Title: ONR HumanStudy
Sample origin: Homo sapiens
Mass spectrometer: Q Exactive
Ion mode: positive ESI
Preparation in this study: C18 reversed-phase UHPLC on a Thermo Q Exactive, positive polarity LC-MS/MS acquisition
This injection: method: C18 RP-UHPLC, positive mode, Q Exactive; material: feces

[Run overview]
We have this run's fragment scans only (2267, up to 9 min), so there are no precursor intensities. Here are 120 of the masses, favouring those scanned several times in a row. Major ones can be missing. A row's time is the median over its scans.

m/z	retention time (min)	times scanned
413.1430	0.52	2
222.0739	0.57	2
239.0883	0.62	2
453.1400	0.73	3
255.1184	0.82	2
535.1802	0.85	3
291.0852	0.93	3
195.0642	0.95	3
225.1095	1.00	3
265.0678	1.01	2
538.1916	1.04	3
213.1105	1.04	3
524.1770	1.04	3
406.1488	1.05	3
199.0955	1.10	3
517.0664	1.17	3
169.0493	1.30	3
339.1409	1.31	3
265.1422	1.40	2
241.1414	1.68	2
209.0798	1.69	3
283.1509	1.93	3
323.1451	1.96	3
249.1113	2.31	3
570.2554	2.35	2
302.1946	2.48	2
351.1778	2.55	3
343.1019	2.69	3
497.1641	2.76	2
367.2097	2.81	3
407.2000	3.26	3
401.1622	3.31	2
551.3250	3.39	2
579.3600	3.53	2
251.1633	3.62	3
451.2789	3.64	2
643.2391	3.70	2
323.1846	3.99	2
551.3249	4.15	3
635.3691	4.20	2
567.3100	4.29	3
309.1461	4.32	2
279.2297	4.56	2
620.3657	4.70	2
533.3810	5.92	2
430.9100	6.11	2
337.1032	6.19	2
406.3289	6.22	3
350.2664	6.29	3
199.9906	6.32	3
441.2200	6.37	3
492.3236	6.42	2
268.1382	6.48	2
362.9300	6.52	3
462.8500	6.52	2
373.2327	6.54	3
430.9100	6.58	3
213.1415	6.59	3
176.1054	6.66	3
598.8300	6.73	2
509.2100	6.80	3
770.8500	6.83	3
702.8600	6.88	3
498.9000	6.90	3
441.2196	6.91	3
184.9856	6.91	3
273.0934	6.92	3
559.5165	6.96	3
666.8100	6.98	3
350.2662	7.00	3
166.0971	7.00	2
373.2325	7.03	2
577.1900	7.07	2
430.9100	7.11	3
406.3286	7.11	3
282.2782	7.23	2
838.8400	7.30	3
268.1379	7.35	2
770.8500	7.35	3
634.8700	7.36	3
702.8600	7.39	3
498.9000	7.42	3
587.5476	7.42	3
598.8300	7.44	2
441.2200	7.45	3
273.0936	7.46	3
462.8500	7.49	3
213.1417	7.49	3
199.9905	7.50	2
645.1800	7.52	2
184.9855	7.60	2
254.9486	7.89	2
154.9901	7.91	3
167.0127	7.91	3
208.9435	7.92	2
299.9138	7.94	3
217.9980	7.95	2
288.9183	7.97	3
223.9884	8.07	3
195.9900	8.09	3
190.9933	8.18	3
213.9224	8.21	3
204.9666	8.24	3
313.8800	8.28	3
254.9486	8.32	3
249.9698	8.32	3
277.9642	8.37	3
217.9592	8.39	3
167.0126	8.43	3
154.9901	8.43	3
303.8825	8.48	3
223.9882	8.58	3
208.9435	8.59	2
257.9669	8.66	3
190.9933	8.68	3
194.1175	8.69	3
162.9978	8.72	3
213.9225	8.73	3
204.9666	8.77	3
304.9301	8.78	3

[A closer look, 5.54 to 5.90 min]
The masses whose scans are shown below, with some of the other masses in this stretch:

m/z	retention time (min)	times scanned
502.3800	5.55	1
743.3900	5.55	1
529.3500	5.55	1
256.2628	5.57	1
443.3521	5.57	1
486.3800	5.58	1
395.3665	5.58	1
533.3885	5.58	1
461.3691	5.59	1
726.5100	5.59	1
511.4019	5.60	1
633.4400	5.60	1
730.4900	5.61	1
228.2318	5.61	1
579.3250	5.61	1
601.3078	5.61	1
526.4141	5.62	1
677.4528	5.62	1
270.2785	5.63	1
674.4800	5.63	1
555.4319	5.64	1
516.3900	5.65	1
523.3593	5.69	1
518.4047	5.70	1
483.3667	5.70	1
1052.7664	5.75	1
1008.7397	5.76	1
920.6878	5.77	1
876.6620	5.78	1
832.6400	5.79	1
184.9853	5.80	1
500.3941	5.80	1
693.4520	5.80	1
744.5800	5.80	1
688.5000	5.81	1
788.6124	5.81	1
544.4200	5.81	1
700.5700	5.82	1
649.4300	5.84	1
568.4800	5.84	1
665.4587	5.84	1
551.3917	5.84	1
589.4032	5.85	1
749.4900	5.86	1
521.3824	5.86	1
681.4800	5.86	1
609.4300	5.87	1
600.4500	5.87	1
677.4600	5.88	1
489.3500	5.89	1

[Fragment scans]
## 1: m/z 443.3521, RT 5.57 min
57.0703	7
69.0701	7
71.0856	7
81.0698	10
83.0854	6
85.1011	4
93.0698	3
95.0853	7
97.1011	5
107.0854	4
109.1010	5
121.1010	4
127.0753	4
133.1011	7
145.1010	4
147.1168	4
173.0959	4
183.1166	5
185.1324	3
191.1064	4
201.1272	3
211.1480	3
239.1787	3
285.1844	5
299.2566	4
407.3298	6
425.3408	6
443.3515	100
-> The ion is C29H47O3+. This scan alone may not settle the call.
Peak formulas, by exact mass: m/z 443.3515 precursor; m/z 425.3408 C29H45O2+ (loss of H2O); m/z 407.3298 C29H43O+ (loss of 2 H2O); m/z 299.2566 C18H35O3+; m/z 285.1844 C19H25O2+; m/z 239.1787 C18H23+; m/z 211.1480 C16H19+; m/z 201.1272 C14H17O+; m/z 191.1064 C12H15O2+; m/z 185.1324 C14H17+; m/z 183.1166 C14H15+; m/z 173.0959 C12H13O+; m/z 147.1168 C11H15+; m/z 145.1010 C11H13+; m/z 133.1011 C10H13+; m/z 127.0753 C7H11O2+; m/z 121.1010 C9H13+; m/z 109.1010 C8H13+; m/z 107.0854 C8H11+; m/z 97.1011 C7H13+; m/z 95.0853 C7H11+; m/z 93.0698 C7H9+; m/z 85.1011 C6H13+; m/z 83.0854 C6H11+; m/z 81.0698 C6H9+; m/z 71.0856 C5H11+; m/z 69.0701 C5H9+; m/z 57.0703 C4H9+

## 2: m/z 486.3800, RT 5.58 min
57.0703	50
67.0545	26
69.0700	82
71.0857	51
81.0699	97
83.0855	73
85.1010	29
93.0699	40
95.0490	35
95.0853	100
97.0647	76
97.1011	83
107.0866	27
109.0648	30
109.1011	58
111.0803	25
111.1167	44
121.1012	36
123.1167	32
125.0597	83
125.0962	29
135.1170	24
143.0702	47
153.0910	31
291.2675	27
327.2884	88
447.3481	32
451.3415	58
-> Best ion formula, uncertain: C27H52NO6+.
Peak formulas, by exact mass: m/z 451.3415 C27H47O5+ (loss of H2O + NH3); m/z 327.2884 C20H39O3+; m/z 291.2675 C20H35O+; m/z 153.0910 C9H13O2+; m/z 143.0702 C7H11O3+; m/z 135.1170 C10H15+; m/z 125.0597 C7H9O2+; m/z 123.1167 C9H15+; m/z 121.1012 C9H13+; m/z 111.1167 C8H15+; m/z 111.0803 C7H11O+; m/z 109.1011 C8H13+; m/z 109.0648 C7H9O+; m/z 107.0866 C8H11+; m/z 97.1011 C7H13+; m/z 97.0647 C6H9O+; m/z 95.0853 C7H11+; m/z 95.0490 C6H7O+; m/z 93.0699 C7H9+; m/z 85.1010 C6H13+; m/z 83.0855 C6H11+; m/z 81.0699 C6H9+; m/z 71.0857 C5H11+; m/z 69.0700 C5H9+; m/z 67.0545 C5H7+; m/z 57.0703 C4H9+

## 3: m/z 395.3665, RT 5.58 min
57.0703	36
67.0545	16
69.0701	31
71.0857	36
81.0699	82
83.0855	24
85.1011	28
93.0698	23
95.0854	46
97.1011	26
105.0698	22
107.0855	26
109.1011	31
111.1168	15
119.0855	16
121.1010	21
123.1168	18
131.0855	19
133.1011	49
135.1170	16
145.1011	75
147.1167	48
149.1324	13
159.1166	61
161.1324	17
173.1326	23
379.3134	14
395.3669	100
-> Likely formula C29H50O2 ([M+H-2H2O]+, ion C29H47+).
Peak formulas, by exact mass: m/z 395.3669 precursor; m/z 173.1326 C13H17+; m/z 161.1324 C12H17+; m/z 159.1166 C12H15+; m/z 149.1324 C11H17+; m/z 147.1167 C11H15+; m/z 145.1011 C11H13+; m/z 135.1170 C10H15+; m/z 133.1011 C10H13+; m/z 131.0855 C10H11+; m/z 123.1168 C9H15+; m/z 121.1010 C9H13+; m/z 119.0855 C9H11+; m/z 111.1168 C8H15+; m/z 109.1011 C8H13+; m/z 107.0855 C8H11+; m/z 105.0698 C8H9+; m/z 97.1011 C7H13+; m/z 95.0854 C7H11+; m/z 93.0698 C7H9+; m/z 85.1011 C6H13+; m/z 83.0855 C6H11+; m/z 81.0699 C6H9+; m/z 71.0857 C5H11+; m/z 69.0701 C5H9+; m/z 67.0545 C5H7+; m/z 57.0703 C4H9+

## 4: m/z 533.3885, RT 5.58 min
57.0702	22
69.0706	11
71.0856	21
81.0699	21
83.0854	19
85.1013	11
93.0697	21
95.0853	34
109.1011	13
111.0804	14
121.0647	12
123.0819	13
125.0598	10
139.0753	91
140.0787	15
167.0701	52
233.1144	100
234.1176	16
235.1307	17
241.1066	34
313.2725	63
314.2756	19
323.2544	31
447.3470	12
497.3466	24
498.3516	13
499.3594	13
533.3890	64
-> Precursor loses H2O + NH3 to 498.3516. Low-mass fragments fit 109.1011 C8H13+, 95.0853 C7H11+, 93.0697 C7H9+, 85.1013 C6H13+, 83.0854 C6H11+, 81.0699 C6H9+, 71.0856 C5H11+, 69.0706 C5H9+, 57.0702 C4H9+.

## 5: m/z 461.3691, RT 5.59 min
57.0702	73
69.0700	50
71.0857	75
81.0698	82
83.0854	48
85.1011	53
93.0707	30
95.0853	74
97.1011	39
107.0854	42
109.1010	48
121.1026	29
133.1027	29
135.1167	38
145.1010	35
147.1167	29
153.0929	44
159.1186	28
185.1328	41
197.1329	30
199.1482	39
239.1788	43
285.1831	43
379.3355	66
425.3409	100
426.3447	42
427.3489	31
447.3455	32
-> Low-mass fragments fit 147.1167 C11H15+, 145.1010 C11H13+, 135.1167 C10H15+, 109.1010 C8H13+, 107.0854 C8H11+, 97.1011 C7H13+, 95.0853 C7H11+, 93.0707 C7H9+, 85.1011 C6H13+, 83.0854 C6H11+, 81.0698 C6H9+, 71.0857 C5H11+, 69.0700 C5H9+, 57.0702 C4H9+.

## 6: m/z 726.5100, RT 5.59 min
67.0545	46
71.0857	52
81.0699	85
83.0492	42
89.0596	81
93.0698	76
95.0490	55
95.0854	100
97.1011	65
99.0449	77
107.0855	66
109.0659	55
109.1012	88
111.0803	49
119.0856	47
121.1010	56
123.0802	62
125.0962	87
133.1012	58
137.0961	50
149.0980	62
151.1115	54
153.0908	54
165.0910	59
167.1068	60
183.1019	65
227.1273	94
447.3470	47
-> A weak lead: PC 30:1, C38H74NO8P, [M+Na]+. Another ion of the same compound would help confirm this.
Peak formulas, by exact mass: m/z 227.1273 C12H19O4+; m/z 183.1019 C10H15O3+; m/z 167.1068 C10H15O2+; m/z 165.0910 C10H13O2+; m/z 153.0908 C9H13O2+; m/z 151.1115 C10H15O+; m/z 137.0961 C9H13O+; m/z 133.1012 C10H13+; m/z 121.1010 C9H13+; m/z 119.0856 C9H11+; m/z 111.0803 C7H11O+; m/z 109.1012 C8H13+; m/z 109.0659 C7H9O+; m/z 107.0855 C8H11+; m/z 99.0449 C5H7O2+; m/z 97.1011 C7H13+; m/z 95.0854 C7H11+; m/z 95.0490 C6H7O+; m/z 93.0698 C7H9+; m/z 83.0492 C5H7O+; m/z 81.0699 C6H9+; m/z 71.0857 C5H11+; m/z 67.0545 C5H7+

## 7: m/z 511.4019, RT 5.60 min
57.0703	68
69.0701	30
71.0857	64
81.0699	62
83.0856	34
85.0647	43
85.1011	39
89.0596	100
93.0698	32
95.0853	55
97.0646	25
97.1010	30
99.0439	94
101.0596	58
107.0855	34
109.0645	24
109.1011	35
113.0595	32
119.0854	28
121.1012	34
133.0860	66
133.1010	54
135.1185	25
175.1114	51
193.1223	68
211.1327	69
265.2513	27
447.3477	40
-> Formula candidates: C30H55O6+ 0.21. Low-mass fragments fit 133.1010 C10H13+, 121.1012 C9H13+, 119.0854 C9H11+, 109.1011 C8H13+, 107.0855 C8H11+, 97.1010 C7H13+, 95.0853 C7H11+, 93.0698 C7H9+, 89.0596 C4H9O2+, 85.1011 C6H13+, 83.0856 C6H11+, 81.0699 C6H9+, 71.0857 C5H11+, 69.0701 C5H9+, 57.0703 C4H9+. Often a marker: 89.0596 (polyethylene glycol unit); isomers are possible.

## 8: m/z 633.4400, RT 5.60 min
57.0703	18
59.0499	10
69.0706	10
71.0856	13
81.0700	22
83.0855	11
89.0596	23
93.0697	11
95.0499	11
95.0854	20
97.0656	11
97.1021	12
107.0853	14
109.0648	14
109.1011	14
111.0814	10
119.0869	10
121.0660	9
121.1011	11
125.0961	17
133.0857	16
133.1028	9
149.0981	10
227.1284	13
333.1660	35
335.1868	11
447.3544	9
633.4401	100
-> Formula candidates: C37H61O8+ 0.12. Low-mass fragments fit 121.1011 C9H13+, 111.0814 C7H11O+, 109.1011 C8H13+, 107.0853 C8H11+, 97.1021 C7H13+, 97.0656 C6H9O+, 95.0854 C7H11+, 95.0499 C6H7O+, 93.0697 C7H9+, 89.0596 C4H9O2+, 83.0855 C6H11+, 81.0700 C6H9+, 71.0856 C5H11+, 69.0706 C5H9+, 59.0499 C3H7O+, 57.0703 C4H9+. Often a marker: 89.0596 (polyethylene glycol unit); isomers are possible.

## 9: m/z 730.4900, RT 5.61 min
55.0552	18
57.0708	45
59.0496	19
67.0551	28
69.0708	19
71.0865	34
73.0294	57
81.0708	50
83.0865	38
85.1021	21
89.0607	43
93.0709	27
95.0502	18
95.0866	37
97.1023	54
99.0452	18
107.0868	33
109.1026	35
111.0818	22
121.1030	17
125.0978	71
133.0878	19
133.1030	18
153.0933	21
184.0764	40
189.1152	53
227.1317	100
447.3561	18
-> Low-mass fragments fit 99.0452 C5H7O2+, 97.1023 C7H13+, 95.0866 C7H11+, 95.0502 C6H7O+, 93.0709 C7H9+, 89.0607 C4H9O2+, 85.1021 C6H13+, 83.0865 C6H11+, 81.0708 C6H9+, 73.0294 C3H5O2+, 71.0865 C5H11+, 69.0708 C5H9+, 67.0551 C5H7+, 59.0496 C3H7O+, 57.0708 C4H9+, 55.0552 C4H7+. Often a marker: 89.0607 (polyethylene glycol unit); isomers are possible.

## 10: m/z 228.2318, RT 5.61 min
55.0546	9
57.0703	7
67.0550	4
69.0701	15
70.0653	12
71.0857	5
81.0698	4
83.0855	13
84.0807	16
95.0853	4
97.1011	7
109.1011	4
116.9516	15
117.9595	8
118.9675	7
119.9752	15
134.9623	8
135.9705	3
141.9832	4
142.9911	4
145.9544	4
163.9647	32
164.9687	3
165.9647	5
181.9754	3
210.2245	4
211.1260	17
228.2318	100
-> Likely formula C14H29NO ([M+H]+, ion C14H30NO+).

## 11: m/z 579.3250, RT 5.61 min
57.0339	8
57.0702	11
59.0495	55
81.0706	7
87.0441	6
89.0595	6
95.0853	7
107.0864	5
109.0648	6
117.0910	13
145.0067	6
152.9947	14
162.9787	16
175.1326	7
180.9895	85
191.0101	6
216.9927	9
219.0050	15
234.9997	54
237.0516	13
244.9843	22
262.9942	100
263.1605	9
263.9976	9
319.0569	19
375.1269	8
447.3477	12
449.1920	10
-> Low-mass fragments fit 107.0864 C8H11+, 95.0853 C7H11+, 89.0595 C4H9O2+, 87.0441 C4H7O2+, 81.0706 C6H9+, 59.0495 C3H7O+, 57.0702 C4H9+, 57.0339 C3H5O+.

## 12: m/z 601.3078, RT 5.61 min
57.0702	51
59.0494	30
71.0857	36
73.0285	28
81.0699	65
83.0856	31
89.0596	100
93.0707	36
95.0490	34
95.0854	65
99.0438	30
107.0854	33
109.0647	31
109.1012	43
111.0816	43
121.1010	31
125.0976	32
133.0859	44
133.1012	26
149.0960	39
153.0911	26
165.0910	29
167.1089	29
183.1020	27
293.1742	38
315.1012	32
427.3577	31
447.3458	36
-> Low-mass fragments fit 133.1012 C10H13+, 121.1010 C9H13+, 111.0816 C7H11O+, 109.1012 C8H13+, 107.0854 C8H11+, 95.0854 C7H11+, 93.0707 C7H9+, 89.0596 C4H9O2+, 83.0856 C6H11+, 81.0699 C6H9+, 73.0285 C3H5O2+, 71.0857 C5H11+, 59.0494 C3H7O+, 57.0702 C4H9+. Often a marker: 89.0596 (polyethylene glycol unit); isomers are possible.

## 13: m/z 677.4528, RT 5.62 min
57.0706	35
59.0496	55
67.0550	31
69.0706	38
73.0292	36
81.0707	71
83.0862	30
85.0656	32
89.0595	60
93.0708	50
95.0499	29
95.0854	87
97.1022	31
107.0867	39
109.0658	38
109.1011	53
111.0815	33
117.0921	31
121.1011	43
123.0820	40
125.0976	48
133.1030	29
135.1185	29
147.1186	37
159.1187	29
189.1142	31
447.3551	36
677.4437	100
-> Low-mass fragments fit 121.1011 C9H13+, 117.0921 C6H13O2+, 111.0815 C7H11O+, 109.1011 C8H13+, 109.0658 C7H9O+, 107.0867 C8H11+, 97.1022 C7H13+, 95.0854 C7H11+, 95.0499 C6H7O+, 93.0708 C7H9+, 89.0595 C4H9O2+, 85.0656 C5H9O+, 83.0862 C6H11+, 81.0707 C6H9+, 73.0292 C3H5O2+, 69.0706 C5H9+, 67.0550 C5H7+, 59.0496 C3H7O+, 57.0706 C4H9+. Often a marker: 89.0595 (polyethylene glycol unit); isomers are possible.

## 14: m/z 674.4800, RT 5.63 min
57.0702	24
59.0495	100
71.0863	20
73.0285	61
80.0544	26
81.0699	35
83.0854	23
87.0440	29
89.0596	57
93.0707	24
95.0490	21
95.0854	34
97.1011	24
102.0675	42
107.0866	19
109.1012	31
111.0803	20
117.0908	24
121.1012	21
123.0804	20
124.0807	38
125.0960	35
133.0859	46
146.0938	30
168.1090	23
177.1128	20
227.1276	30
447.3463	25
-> Best ion formula, uncertain: C36H68NO10+.
Peak formulas, by exact mass: m/z 227.1276 C12H19O4+; m/z 121.1012 C9H13+; m/z 117.0908 C6H13O2+; m/z 111.0803 C7H11O+; m/z 109.1012 C8H13+; m/z 107.0866 C8H11+; m/z 97.1011 C7H13+; m/z 95.0854 C7H11+; m/z 95.0490 C6H7O+; m/z 93.0707 C7H9+; m/z 87.0440 C4H7O2+; m/z 83.0854 C6H11+; m/z 81.0699 C6H9+; m/z 73.0285 C3H5O2+; m/z 71.0863 C5H11+; m/z 59.0495 C3H7O+; m/z 57.0702 C4H9+

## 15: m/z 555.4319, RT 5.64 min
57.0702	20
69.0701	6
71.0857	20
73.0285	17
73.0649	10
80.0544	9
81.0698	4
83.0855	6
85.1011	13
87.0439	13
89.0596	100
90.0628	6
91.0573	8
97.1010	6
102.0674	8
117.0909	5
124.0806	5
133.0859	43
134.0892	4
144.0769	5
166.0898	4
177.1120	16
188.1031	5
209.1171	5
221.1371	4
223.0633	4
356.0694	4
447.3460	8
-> Low-mass fragments fit 97.1010 C7H13+, 89.0596 C4H9O2+, 87.0439 C4H7O2+, 85.1011 C6H13+, 83.0855 C6H11+, 73.0285 C3H5O2+, 71.0857 C5H11+, 69.0701 C5H9+, 57.0702 C4H9+. Often a marker: 89.0596 (polyethylene glycol unit); isomers are possible.

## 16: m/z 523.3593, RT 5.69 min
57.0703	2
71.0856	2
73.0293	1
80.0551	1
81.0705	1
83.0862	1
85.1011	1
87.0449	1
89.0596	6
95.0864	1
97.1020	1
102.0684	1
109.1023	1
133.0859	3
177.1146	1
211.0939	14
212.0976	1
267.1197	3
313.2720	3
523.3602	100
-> Best ion formula, uncertain: C28H52NaO7+.
Peak formulas, by exact mass: m/z 523.3602 precursor; m/z 313.2720 C19H37O3+; m/z 267.1197 C12H20NaO5+; m/z 211.0939 C9H16NaO4+; m/z 109.1023 C8H13+; m/z 97.1020 C7H13+; m/z 95.0864 C7H11+; m/z 87.0449 C4H7O2+; m/z 85.1011 C6H13+; m/z 83.0862 C6H11+; m/z 81.0705 C6H9+; m/z 73.0293 C3H5O2+; m/z 71.0856 C5H11+; m/z 57.0703 C4H9+

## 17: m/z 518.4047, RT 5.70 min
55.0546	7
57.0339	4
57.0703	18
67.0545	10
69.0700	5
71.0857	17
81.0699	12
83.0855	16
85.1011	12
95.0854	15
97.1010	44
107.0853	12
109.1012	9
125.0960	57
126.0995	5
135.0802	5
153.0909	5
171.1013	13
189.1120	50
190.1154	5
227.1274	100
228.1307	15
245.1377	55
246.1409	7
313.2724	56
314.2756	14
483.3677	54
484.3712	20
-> Best ion formula, uncertain: C28H56NO7+.
Peak formulas, by exact mass: m/z 483.3677 C28H51O6+ (loss of H2O + NH3); m/z 313.2724 C19H37O3+; m/z 245.1377 C12H21O5+; m/z 227.1274 C12H19O4+; m/z 189.1120 C9H17O4+; m/z 171.1013 C9H15O3+; m/z 153.0909 C9H13O2+; m/z 109.1012 C8H13+; m/z 107.0853 C8H11+; m/z 97.1010 C7H13+; m/z 95.0854 C7H11+; m/z 85.1011 C6H13+; m/z 83.0855 C6H11+; m/z 81.0699 C6H9+; m/z 71.0857 C5H11+; m/z 69.0700 C5H9+; m/z 67.0545 C5H7+; m/z 57.0703 C4H9+; m/z 57.0339 C3H5O+; m/z 55.0546 C4H7+

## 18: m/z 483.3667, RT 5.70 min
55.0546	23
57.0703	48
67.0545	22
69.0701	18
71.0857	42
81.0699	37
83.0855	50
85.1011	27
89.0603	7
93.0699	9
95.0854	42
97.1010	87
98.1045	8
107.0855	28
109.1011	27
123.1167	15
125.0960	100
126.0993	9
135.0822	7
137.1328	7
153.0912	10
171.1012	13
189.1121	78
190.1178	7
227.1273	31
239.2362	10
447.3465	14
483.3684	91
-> Best ion formula, uncertain: C28H51O6+. May be an in-source fragment.
Peak formulas, by exact mass: m/z 483.3684 precursor; m/z 447.3465 C28H47O4+ (loss of 2 H2O); m/z 239.2362 C16H31O+; m/z 227.1273 C12H19O4+; m/z 189.1121 C9H17O4+; m/z 171.1012 C9H15O3+; m/z 153.0912 C9H13O2+; m/z 137.1328 C10H17+; m/z 123.1167 C9H15+; m/z 109.1011 C8H13+; m/z 107.0855 C8H11+; m/z 97.1010 C7H13+; m/z 95.0854 C7H11+; m/z 93.0699 C7H9+; m/z 85.1011 C6H13+; m/z 83.0855 C6H11+; m/z 81.0699 C6H9+; m/z 71.0857 C5H11+; m/z 69.0701 C5H9+; m/z 67.0545 C5H7+; m/z 57.0703 C4H9+; m/z 55.0546 C4H7+

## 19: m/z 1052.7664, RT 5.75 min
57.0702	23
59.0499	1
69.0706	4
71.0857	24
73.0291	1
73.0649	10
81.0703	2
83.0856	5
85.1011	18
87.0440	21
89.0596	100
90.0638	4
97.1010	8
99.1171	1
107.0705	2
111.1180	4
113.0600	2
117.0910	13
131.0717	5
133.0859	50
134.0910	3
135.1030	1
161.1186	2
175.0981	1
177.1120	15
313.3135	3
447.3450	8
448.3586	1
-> [M+NH4]+ of C52H106O19; a weak lead is CCCCCCCCCCCCCCCCOCCOCCOCCOCCOCCOCCOCCOCCOCCOCCOCCOCCOCCOCCOCCOCCOCCOCCO or something close to it.
Peak formulas, by exact mass: m/z 447.3450 C28H47O4+; m/z 177.1120 C8H17O4+; m/z 133.0859 C6H13O3+; m/z 117.0910 C6H13O2+; m/z 97.1010 C7H13+; m/z 89.0596 C4H9O2+; m/z 87.0440 C4H7O2+; m/z 85.1011 C6H13+; m/z 83.0856 C6H11+; m/z 73.0649 C4H9O+; m/z 71.0857 C5H11+; m/z 57.0702 C4H9+

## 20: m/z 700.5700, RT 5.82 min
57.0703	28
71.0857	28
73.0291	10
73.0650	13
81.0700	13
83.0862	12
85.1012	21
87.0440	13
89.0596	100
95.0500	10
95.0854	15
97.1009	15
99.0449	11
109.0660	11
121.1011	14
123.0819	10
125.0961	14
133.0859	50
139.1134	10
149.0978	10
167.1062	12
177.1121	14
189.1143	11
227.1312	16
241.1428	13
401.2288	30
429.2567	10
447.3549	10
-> Low-mass fragments fit 121.1011 C9H13+, 109.0660 C7H9O+, 99.0449 C5H7O2+, 97.1009 C7H13+, 95.0854 C7H11+, 95.0500 C6H7O+, 89.0596 C4H9O2+, 87.0440 C4H7O2+, 85.1012 C6H13+, 83.0862 C6H11+, 81.0700 C6H9+, 73.0291 C3H5O2+, 71.0857 C5H11+, 57.0703 C4H9+. Often a marker: 89.0596 (polyethylene glycol unit); isomers are possible.

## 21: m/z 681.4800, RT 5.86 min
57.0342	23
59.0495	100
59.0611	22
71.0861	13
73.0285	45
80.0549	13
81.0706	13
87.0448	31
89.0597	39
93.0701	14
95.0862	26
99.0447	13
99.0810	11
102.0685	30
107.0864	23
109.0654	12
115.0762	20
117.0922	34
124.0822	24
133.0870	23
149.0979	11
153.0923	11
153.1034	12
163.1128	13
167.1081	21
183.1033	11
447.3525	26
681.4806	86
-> Low-mass fragments fit 163.1128 C11H15O+, 153.1034 C8H13N2O+, 117.0922 C6H13O2+, 115.0762 C6H11O2+, 109.0654 C7H9O+, 107.0864 C8H11+, 99.0447 C5H7O2+, 95.0862 C7H11+, 93.0701 C7H9+, 89.0597 C4H9O2+, 87.0448 C4H7O2+, 81.0706 C6H9+, 73.0285 C3H5O2+, 71.0861 C5H11+, 59.0611 C2H7N2+, 59.0495 C3H7O+, 57.0342 C3H5O+. Often a marker: 89.0597 (polyethylene glycol unit); isomers are possible.

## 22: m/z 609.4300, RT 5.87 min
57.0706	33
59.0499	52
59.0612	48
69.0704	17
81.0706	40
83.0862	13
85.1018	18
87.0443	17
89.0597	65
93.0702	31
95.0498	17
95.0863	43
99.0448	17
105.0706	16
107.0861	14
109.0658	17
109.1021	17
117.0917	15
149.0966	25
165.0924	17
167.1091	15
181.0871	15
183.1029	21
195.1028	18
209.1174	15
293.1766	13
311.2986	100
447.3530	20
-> Low-mass fragments fit 117.0917 C6H13O2+, 109.1021 C8H13+, 109.0658 C7H9O+, 107.0861 C8H11+, 105.0706 C8H9+, 99.0448 C5H7O2+, 95.0863 C7H11+, 93.0702 C7H9+, 89.0597 C4H9O2+, 87.0443 C4H7O2+, 85.1018 C6H13+, 83.0862 C6H11+, 81.0706 C6H9+, 69.0704 C5H9+, 59.0612 C2H7N2+, 59.0499 C3H7O+, 57.0706 C4H9+. Often a marker: 89.0597 (polyethylene glycol unit); isomers are possible.

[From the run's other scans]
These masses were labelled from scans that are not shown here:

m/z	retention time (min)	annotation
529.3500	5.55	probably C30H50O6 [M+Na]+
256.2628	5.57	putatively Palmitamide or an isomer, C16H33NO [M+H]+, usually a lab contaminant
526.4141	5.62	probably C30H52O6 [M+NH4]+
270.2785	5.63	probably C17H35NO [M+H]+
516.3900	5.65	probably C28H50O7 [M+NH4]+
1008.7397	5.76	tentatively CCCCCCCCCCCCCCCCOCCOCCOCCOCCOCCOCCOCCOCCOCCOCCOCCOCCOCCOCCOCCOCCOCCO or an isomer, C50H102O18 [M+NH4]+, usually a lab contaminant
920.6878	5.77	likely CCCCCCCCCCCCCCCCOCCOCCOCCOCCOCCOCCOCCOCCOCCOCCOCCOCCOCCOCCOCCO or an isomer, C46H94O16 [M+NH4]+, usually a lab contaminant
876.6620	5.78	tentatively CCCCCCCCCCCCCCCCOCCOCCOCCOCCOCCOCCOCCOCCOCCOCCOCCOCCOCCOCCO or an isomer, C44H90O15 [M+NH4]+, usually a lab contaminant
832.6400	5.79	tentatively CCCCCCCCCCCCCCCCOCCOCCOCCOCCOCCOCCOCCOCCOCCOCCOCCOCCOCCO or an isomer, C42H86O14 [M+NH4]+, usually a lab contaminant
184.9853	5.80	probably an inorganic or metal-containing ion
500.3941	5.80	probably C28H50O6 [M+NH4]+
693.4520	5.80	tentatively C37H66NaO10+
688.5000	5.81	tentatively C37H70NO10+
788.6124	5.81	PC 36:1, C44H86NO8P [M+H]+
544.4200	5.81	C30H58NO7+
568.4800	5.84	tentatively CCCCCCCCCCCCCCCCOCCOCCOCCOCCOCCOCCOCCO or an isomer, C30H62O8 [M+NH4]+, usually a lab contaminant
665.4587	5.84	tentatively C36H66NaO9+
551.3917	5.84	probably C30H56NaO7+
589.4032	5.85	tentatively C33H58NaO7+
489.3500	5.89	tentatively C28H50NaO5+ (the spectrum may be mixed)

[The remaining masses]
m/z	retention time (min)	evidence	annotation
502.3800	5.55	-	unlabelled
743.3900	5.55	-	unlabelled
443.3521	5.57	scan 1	probably C29H47O3+
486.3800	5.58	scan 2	tentatively C27H52NO6+
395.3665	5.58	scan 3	probably C29H50O2 [M+H-2H2O]+
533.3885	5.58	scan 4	unlabelled
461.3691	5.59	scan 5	unlabelled
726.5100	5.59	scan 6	tentatively PC 30:1, C38H74NO8P [M+Na]+
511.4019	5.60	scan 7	unlabelled
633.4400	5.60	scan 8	unlabelled
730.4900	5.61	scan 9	unlabelled
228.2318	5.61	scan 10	probably C14H29NO [M+H]+
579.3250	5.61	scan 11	unlabelled
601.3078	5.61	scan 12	unlabelled
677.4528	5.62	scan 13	unlabelled
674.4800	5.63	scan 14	tentatively C36H68NO10+
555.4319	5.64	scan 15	unlabelled
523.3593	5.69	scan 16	tentatively C28H52NaO7+
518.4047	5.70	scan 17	tentatively C28H56NO7+
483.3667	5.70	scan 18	tentatively C28H51O6+
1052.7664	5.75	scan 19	tentatively CCCCCCCCCCCCCCCCOCCOCCOCCOCCOCCOCCOCCOCCOCCOCCOCCOCCOCCOCCOCCOCCOCCOCCO or an isomer, C52H106O19 [M+NH4]+, usually a lab contaminant
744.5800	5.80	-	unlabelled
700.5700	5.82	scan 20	unlabelled
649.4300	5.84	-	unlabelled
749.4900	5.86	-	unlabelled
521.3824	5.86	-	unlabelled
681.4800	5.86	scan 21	unlabelled
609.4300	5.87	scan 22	unlabelled
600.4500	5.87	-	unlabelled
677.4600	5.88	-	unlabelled